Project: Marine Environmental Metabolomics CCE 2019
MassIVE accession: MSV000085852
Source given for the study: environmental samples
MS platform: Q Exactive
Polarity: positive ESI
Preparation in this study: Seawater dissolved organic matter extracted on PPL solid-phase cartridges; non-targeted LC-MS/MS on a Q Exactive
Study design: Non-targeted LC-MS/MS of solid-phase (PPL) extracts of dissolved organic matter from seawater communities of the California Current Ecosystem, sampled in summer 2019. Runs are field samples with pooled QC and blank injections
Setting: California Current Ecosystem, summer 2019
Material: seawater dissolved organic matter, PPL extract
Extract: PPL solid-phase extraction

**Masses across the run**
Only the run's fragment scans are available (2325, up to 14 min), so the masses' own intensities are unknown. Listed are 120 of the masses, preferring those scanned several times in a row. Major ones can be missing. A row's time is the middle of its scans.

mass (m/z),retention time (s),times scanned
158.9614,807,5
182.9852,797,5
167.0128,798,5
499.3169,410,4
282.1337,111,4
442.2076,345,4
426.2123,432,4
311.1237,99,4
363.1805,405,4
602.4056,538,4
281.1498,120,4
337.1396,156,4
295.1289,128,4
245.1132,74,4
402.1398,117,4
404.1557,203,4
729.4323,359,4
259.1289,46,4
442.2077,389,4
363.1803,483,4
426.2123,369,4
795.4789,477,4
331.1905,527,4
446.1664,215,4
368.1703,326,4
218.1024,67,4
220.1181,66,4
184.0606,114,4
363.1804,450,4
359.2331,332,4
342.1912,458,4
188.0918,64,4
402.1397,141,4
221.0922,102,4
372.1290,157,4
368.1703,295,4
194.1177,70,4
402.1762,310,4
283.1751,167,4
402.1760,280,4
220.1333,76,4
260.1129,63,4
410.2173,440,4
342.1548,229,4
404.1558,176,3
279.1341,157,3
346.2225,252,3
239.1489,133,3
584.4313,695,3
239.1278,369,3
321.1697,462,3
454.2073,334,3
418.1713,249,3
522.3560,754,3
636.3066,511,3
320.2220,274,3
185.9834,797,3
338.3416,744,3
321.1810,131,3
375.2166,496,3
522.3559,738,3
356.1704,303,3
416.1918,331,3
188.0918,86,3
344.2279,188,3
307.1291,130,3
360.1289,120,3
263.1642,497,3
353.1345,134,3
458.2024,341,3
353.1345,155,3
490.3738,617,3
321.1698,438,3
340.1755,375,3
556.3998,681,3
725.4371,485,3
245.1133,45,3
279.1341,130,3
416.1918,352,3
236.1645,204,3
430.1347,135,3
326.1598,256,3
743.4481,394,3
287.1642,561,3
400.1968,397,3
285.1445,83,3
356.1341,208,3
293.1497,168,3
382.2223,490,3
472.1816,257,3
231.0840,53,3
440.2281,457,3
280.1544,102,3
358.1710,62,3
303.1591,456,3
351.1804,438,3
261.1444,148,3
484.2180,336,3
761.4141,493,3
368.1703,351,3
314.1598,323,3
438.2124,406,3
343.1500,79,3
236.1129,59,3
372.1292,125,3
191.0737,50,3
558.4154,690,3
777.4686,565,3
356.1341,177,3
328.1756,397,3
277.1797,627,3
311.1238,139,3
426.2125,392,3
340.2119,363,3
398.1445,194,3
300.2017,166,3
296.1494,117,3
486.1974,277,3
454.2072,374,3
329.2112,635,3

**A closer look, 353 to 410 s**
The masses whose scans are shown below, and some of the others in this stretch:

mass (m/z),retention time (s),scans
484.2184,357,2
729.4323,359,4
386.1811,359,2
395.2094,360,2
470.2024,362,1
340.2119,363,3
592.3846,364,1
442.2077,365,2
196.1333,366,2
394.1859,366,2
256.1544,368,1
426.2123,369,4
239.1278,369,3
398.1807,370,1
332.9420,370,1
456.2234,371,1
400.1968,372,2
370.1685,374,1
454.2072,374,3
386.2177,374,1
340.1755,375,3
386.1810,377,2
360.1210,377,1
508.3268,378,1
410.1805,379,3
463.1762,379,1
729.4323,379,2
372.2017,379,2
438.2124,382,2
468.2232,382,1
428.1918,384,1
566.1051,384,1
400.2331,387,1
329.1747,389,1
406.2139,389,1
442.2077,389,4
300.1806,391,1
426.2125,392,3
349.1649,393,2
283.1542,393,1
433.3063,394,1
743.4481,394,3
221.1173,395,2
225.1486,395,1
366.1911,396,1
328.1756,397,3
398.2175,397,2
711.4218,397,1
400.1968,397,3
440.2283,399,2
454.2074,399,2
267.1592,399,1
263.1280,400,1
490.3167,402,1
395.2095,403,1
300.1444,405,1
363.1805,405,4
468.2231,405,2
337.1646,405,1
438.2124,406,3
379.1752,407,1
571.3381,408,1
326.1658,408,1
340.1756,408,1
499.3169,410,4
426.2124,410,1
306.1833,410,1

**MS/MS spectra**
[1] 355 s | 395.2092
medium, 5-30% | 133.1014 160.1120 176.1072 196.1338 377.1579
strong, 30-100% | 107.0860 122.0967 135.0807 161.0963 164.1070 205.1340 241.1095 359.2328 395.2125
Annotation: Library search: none. No formula scored well. Losses from the precursor: HCl to 359.2328. Small ions: 161.0963 C11H13O+, 135.0807 C9H11O+, 122.0967 C8H12N+, 107.0860 C8H11+.

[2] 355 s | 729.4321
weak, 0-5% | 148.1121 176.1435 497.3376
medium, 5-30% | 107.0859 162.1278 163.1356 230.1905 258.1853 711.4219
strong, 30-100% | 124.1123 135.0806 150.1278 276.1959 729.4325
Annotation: Best ion formula, uncertain: C40H61N2O10+.
Peaks: 107.0859 = C8H11+; 124.1123 = C8H14N+; 135.0806 = C9H11O+; 148.1121 = C10H14N+; 150.1278 = C10H16N+; 162.1278 = C11H16N+; 176.1435 = C12H18N+; 230.1905 = C16H24N+; 258.1853 = C17H24NO+; 276.1959 = C17H26NO2+; 497.3376 = C30H45N2O4+; 711.4219 = C40H59N2O9+ (loss of H2O); 729.4325 = C40H61N2O10+ (precursor)

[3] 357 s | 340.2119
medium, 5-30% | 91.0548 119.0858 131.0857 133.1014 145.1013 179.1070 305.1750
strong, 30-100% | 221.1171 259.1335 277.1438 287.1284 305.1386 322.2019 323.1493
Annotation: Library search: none. No formula scored well. Losses from the precursor: H2O to 322.2019, H2O + NH3 to 305.1750. Small ions: 131.0857 C10H11+, 119.0858 C9H11+, 91.0548 C7H7+.

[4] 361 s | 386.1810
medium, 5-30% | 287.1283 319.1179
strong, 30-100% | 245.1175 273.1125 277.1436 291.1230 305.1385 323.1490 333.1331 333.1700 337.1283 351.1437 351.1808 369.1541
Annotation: Likely formula C18H24O8 ([M+NH4]+, ion C18H28NO8+).
Peaks: 245.1175 = C15H17O3+; 273.1125 = C16H17O4+; 277.1436 = C16H21O4+ (loss of C2H7NO4); 287.1283 = C17H19O4+; 291.1230 = C16H19O5+; 305.1385 = C17H21O5+; 319.1179 = C17H19O6+; 323.1490 = C17H23O6+ (loss of CH5NO2); 337.1283 = C17H21O7+

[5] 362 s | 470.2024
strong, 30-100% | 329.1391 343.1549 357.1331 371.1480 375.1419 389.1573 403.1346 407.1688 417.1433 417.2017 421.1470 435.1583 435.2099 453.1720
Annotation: Composition C22H32NO10+; not identified further.

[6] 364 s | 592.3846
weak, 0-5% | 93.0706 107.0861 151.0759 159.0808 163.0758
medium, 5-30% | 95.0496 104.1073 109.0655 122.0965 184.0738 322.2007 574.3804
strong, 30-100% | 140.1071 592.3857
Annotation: Likely formula C33H53NO8 ([M+H]+, ion C33H54NO8+).
Peaks: 93.0706 = C7H9+; 95.0496 = C6H7O+; 104.1073 = C5H14NO+; 107.0861 = C8H11+; 109.0655 = C7H9O+; 122.0965 = C8H12N+; 140.1071 = C8H14NO+; 151.0759 = C9H11O2+; 159.0808 = C11H11O+; 592.3857 = C33H54NO8+ (precursor)

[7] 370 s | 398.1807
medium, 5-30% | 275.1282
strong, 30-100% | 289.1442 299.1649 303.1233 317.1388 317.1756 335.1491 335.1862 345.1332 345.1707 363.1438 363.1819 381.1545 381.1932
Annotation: Likely formula C19H24O8 ([M+NH4]+, ion C19H28NO8+).
Peaks: 275.1282 = C16H19O4+ (loss of C3H9NO4); 289.1442 = C17H21O4+ (loss of C2H7NO4); 303.1233 = C17H19O5+; 317.1388 = C18H21O5+; 335.1491 = C18H23O6+ (loss of CH5NO2); 381.1545 = C19H25O8+ (loss of NH3)

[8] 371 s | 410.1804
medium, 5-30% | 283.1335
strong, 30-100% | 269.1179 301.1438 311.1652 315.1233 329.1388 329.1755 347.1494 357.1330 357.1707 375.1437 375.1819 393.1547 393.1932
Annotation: Likely formula C20H24O8 ([M+NH4]+, ion C20H28NO8+).
Peaks: 269.1179 = C17H17O3+; 283.1335 = C18H19O3+; 301.1438 = C18H21O4+ (loss of C2H7NO4); 315.1233 = C18H19O5+; 329.1388 = C19H21O5+; 347.1494 = C19H23O6+ (loss of CH5NO2); 393.1547 = C20H25O8+ (loss of NH3)

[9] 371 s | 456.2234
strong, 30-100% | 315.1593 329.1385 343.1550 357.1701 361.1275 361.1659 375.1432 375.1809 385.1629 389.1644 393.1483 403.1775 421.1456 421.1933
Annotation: Composition C22H34NO9+; not identified further. This scan alone may not settle the call.
Peaks: 315.1593 = C19H23O4+; 329.1385 = C19H21O5+; 343.1550 = C20H23O5+; 357.1701 = C21H25O5+; 361.1659 = C20H25O6+; 375.1809 = C21H27O6+; 403.1775 = C22H27O7+ (loss of 2 H2O + NH3)

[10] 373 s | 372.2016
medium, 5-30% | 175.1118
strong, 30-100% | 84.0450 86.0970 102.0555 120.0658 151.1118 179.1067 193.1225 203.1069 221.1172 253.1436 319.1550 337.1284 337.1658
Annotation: Best ion formula, uncertain: C18H30NO7+.
Peaks: 84.0450 = C4H6NO+; 86.0970 = C5H12N+; 102.0555 = C4H8NO2+; 120.0658 = C4H10NO3+; 151.1118 = C10H15O+; 175.1118 = C12H15O+ (loss of C6H15NO6); 179.1067 = C11H15O2+ (loss of C7H15NO5); 193.1225 = C12H17O2+ (loss of C6H13NO5); 203.1069 = C13H15O2+; 221.1172 = C13H17O3+ (loss of C5H13NO4); 253.1436 = C14H21O4+ (loss of C4H9NO3); 319.1550 = C18H23O5+ (loss of 2 H2O + NH3); 337.1658 = C18H25O6+ (loss of H2O + NH3)

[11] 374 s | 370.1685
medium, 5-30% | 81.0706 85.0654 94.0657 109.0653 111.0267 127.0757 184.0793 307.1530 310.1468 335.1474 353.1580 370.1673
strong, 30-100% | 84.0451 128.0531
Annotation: Likely formula C18H27NO5S ([M+H]+, ion C18H28NO5S+).
Peaks: 81.0706 = C6H9+; 84.0451 = C4H6NO+; 85.0654 = C5H9O+; 94.0657 = C6H8N+; 109.0653 = C7H9O+; 111.0267 = C6H7S+; 127.0757 = C7H11O2+; 128.0531 = C6H10NS+; 184.0793 = C9H14NOS+ (loss of C9H14O4); 370.1673 = C18H28NO5S+ (precursor)

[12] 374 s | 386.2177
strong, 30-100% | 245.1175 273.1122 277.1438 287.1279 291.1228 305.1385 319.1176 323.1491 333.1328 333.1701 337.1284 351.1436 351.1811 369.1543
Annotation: Likely formula C19H28O7 ([M+NH4]+, ion C19H32NO7+).
Peaks: 273.1122 = C16H17O4+; 277.1438 = C16H21O4+; 287.1279 = C17H19O4+; 291.1228 = C16H19O5+; 305.1385 = C17H21O5+; 323.1491 = C17H23O6+; 333.1701 = C19H25O5+ (loss of 2 H2O + NH3); 351.1811 = C19H27O6+ (loss of H2O + NH3)

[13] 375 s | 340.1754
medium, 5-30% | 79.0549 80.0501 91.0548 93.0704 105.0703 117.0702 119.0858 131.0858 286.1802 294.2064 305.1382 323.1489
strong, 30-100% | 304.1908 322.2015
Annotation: Likely formula C17H22O6 ([M+NH4]+, ion C17H26NO6+). This scan alone may not settle the call.
Peaks: 79.0549 = C6H7+; 91.0548 = C7H7+; 93.0704 = C7H9+; 105.0703 = C8H9+; 117.0702 = C9H9+; 119.0858 = C9H11+; 131.0858 = C10H11+

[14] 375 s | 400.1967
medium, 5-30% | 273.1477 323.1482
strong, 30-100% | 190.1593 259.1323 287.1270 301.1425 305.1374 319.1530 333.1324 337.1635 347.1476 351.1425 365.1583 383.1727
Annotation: Composition C19H30NO8+; not identified further. This scan alone may not settle the call.

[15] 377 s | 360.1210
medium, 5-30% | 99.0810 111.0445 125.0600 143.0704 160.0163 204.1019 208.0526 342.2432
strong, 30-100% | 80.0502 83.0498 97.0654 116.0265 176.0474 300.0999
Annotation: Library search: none. Tentative formulas, best first: C15H23NO7P+, score 0.70; C16H23ClNO6+, score 0.10. Under C15H23NO7P+: assigned product ions: 300.0999 C13H19NO5P+, 204.1019 C12H14NO2+, 176.0474 C6H11NO3P+, 160.0163 C5H7NO3P+, 143.0704 C7H11O3+, 125.0600 C7H9O2+, 111.0445 C6H7O2+, 99.0810 C6H11O+, 97.0654 C6H9O+, 83.0498 C5H7O+. Losses from the precursor: C2H4O2 to 300.0999.

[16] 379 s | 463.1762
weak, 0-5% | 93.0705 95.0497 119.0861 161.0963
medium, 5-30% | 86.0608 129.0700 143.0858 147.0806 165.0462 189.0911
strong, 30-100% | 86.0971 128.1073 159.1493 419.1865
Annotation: Best ion formula, uncertain: C21H33Cl2N2O5+.
Peaks: 86.0608 = C4H8NO+; 86.0971 = C5H12N+; 93.0705 = C7H9+; 128.1073 = C7H14NO+; 129.0700 = C10H9+; 143.0858 = C11H11+; 147.0806 = C10H11O+; 159.1493 = C8H19N2O+; 161.0963 = C11H13O+; 189.0911 = C12H13O2+; 419.1865 = C20H33Cl2N2O3+ (loss of CO2)

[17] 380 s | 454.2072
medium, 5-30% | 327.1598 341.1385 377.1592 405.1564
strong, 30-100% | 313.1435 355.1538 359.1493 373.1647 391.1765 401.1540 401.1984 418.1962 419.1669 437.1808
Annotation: Likely formula C22H28O9 ([M+NH4]+, ion C22H32NO9+).
Peaks: 313.1435 = C19H21O4+; 327.1598 = C20H23O4+; 341.1385 = C20H21O5+; 359.1493 = C20H23O6+; 373.1647 = C21H25O6+; 391.1765 = C21H27O7+ (loss of CH5NO2); 405.1564 = C21H25O8+; 437.1808 = C22H29O9+ (loss of NH3)

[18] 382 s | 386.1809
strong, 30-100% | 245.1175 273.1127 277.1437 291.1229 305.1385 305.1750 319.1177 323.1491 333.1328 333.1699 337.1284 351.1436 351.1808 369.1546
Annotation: Likely formula C18H24O8 ([M+NH4]+, ion C18H28NO8+).
Peaks: 245.1175 = C15H17O3+; 273.1127 = C16H17O4+; 277.1437 = C16H21O4+ (loss of C2H7NO4); 291.1229 = C16H19O5+; 305.1385 = C17H21O5+; 319.1177 = C17H19O6+; 323.1491 = C17H23O6+ (loss of CH5NO2); 337.1284 = C17H21O7+; 369.1546 = C18H25O8+ (loss of NH3)

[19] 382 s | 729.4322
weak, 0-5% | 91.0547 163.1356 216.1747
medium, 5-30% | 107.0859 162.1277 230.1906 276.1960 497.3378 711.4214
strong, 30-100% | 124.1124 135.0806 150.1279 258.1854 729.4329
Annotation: Best ion formula, uncertain: C40H61N2O10+.
Peaks: 107.0859 = C8H11+; 124.1124 = C8H14N+; 135.0806 = C9H11O+; 150.1279 = C10H16N+; 162.1277 = C11H16N+; 230.1906 = C16H24N+; 258.1854 = C17H24NO+; 276.1960 = C17H26NO2+; 497.3378 = C30H45N2O4+; 729.4329 = C40H61N2O10+ (precursor)

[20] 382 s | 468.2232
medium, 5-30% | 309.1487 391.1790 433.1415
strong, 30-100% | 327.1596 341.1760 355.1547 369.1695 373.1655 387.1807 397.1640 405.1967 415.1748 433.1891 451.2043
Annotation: Likely formula C23H30O9 ([M+NH4]+, ion C23H34NO9+).
Peaks: 309.1487 = C20H21O3+; 327.1596 = C20H23O4+; 341.1760 = C21H25O4+; 355.1547 = C21H23O5+; 373.1655 = C21H25O6+; 387.1807 = C22H27O6+

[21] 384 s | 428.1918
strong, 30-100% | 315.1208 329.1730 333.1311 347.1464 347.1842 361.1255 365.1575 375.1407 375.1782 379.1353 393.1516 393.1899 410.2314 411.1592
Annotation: Composition C20H30NO9+; not identified further. This scan alone may not settle the call.

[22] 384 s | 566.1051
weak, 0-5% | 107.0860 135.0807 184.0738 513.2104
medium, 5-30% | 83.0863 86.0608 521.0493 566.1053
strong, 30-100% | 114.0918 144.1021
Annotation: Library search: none. Tentative formulas, best first: C29H21NNaO10+, score 0.13. Small ions: 144.1021 C7H14NO2+, 114.0918 C6H12NO+, 86.0608 C4H8NO+.

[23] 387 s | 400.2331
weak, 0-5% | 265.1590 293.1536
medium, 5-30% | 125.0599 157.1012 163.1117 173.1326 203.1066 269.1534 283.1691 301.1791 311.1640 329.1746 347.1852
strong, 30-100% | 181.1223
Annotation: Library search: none. No formula scored well. Small ions: 173.1326 C13H17+, 125.0599 C7H9O2+.

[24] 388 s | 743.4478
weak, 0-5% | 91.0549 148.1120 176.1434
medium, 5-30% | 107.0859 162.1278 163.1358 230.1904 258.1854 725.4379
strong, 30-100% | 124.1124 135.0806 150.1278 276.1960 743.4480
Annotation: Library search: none. Tentative formulas, best first: C41H63N2O10+, score 0.61. If right, neutral C41H62N2O10, [M+H]+. Under C41H63N2O10+: fragments: 725.4379 C41H61N2O9+, 276.1960 C17H26NO2+, 258.1854 C17H24NO+, 230.1904 C16H24N+, 176.1434 C12H18N+, 162.1278 C11H16N+, 150.1278 C10H16N+, 148.1120 C10H14N+, 135.0806 C9H11O+, 124.1124 C8H14N+, 107.0859 C8H11+, 91.0549 C7H7+.

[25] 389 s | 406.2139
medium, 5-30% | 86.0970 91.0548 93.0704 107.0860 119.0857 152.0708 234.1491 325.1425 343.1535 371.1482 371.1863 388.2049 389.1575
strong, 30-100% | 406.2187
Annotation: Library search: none. No formula scored well. Losses from the precursor: H2O to 388.2049. Small ions: 152.0708 C8H10NO2+, 119.0857 C9H11+, 107.0860 C8H11+, 93.0704 C7H9+, 91.0548 C7H7+, 86.0970 C5H12N+.

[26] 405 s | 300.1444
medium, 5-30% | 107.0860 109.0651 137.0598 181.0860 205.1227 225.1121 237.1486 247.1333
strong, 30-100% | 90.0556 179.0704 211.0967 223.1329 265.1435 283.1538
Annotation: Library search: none. No formula scored well. Losses from the precursor: C2H5NO2 to 225.1121. Small ions: 109.0651 C7H9O+, 107.0860 C8H11+, 90.0556 C3H8NO2+.

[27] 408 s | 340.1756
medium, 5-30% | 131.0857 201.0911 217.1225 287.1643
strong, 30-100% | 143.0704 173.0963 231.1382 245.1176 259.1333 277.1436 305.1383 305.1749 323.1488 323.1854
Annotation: Likely formula C17H22O6 ([M+NH4]+, ion C17H26NO6+).
Peaks: 131.0857 = C10H11+; 143.0704 = C7H11O3+ (loss of C10H15NO3); 173.0963 = C12H13O+ (loss of C5H13NO5); 217.1225 = C14H17O2+ (loss of C3H9NO4); 231.1382 = C15H19O2+ (loss of C2H7NO4); 245.1176 = C15H17O3+; 259.1333 = C16H19O3+; 277.1436 = C16H21O4+ (loss of CH5NO2)

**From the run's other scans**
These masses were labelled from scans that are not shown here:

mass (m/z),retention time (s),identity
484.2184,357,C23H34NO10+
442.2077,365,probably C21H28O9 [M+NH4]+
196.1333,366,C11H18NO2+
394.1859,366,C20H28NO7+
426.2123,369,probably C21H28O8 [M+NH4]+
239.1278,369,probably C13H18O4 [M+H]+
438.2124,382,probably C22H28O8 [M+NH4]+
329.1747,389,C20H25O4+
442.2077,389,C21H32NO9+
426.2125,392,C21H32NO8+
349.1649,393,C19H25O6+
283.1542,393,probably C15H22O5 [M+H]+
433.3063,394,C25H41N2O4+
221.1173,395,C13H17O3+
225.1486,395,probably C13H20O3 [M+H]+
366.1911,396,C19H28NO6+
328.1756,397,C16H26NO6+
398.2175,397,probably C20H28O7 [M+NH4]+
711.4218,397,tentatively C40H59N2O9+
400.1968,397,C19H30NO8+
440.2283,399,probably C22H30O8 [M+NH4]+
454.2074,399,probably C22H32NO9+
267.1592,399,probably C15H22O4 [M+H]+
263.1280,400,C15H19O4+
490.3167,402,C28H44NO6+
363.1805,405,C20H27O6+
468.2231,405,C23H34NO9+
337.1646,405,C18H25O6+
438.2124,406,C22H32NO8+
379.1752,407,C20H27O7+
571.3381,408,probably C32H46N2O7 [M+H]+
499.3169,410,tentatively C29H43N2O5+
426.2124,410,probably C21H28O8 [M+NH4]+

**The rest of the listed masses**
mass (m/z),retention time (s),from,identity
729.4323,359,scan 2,tentatively C40H61N2O10+
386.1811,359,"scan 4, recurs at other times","probably C18H24O8 [M+NH4]+ (perhaps background, or a peak's tail)"
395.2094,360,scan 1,not assigned
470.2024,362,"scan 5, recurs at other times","probably C22H32NO10+ (perhaps background, or a peak's tail)"
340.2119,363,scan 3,not assigned
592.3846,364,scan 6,probably C33H53NO8 [M+H]+
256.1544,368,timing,probably [M+NH4]+ of the molecule that gives 239.1278 (C13H18O4)
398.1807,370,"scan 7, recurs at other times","probably C19H24O8 [M+NH4]+ (perhaps background, or a peak's tail)"
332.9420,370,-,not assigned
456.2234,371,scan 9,probably C22H34NO9+
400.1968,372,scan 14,probably C19H30NO8+
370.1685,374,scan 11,probably C18H27NO5S [M+H]+
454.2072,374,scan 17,probably C22H28O9 [M+NH4]+
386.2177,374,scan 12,probably C19H28O7 [M+NH4]+
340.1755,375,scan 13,probably C17H22O6 [M+NH4]+
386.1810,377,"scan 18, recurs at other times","probably C18H24O8 [M+NH4]+ (perhaps background, or a peak's tail)"
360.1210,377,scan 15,not assigned
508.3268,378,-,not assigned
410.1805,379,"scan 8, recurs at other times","probably C20H24O8 [M+NH4]+ (perhaps background, or a peak's tail)"
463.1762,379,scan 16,tentatively C21H33Cl2N2O5+
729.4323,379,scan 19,tentatively C40H61N2O10+
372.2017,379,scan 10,tentatively C18H30NO7+
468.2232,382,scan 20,probably C23H30O9 [M+NH4]+
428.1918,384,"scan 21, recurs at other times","probably C20H30NO9+ (perhaps background, or a peak's tail)"
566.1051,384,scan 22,not assigned
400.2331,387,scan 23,not assigned
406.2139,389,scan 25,not assigned
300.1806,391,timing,probably [M+NH4]+ of the molecule that gives 283.1542 (C15H22O5)
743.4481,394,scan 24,not assigned
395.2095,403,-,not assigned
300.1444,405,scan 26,not assigned
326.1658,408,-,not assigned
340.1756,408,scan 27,probably C17H22O6 [M+NH4]+
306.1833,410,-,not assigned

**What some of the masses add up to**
- At 369 s, 2 masses probably come from one molecule, C13H18O4: 239.1278 [M+H]+ and 256.1544 [M+NH4]+.
- At 393 s, 2 masses probably come from one molecule, C15H22O5: 283.1542 [M+H]+ and 300.1806 [M+NH4]+.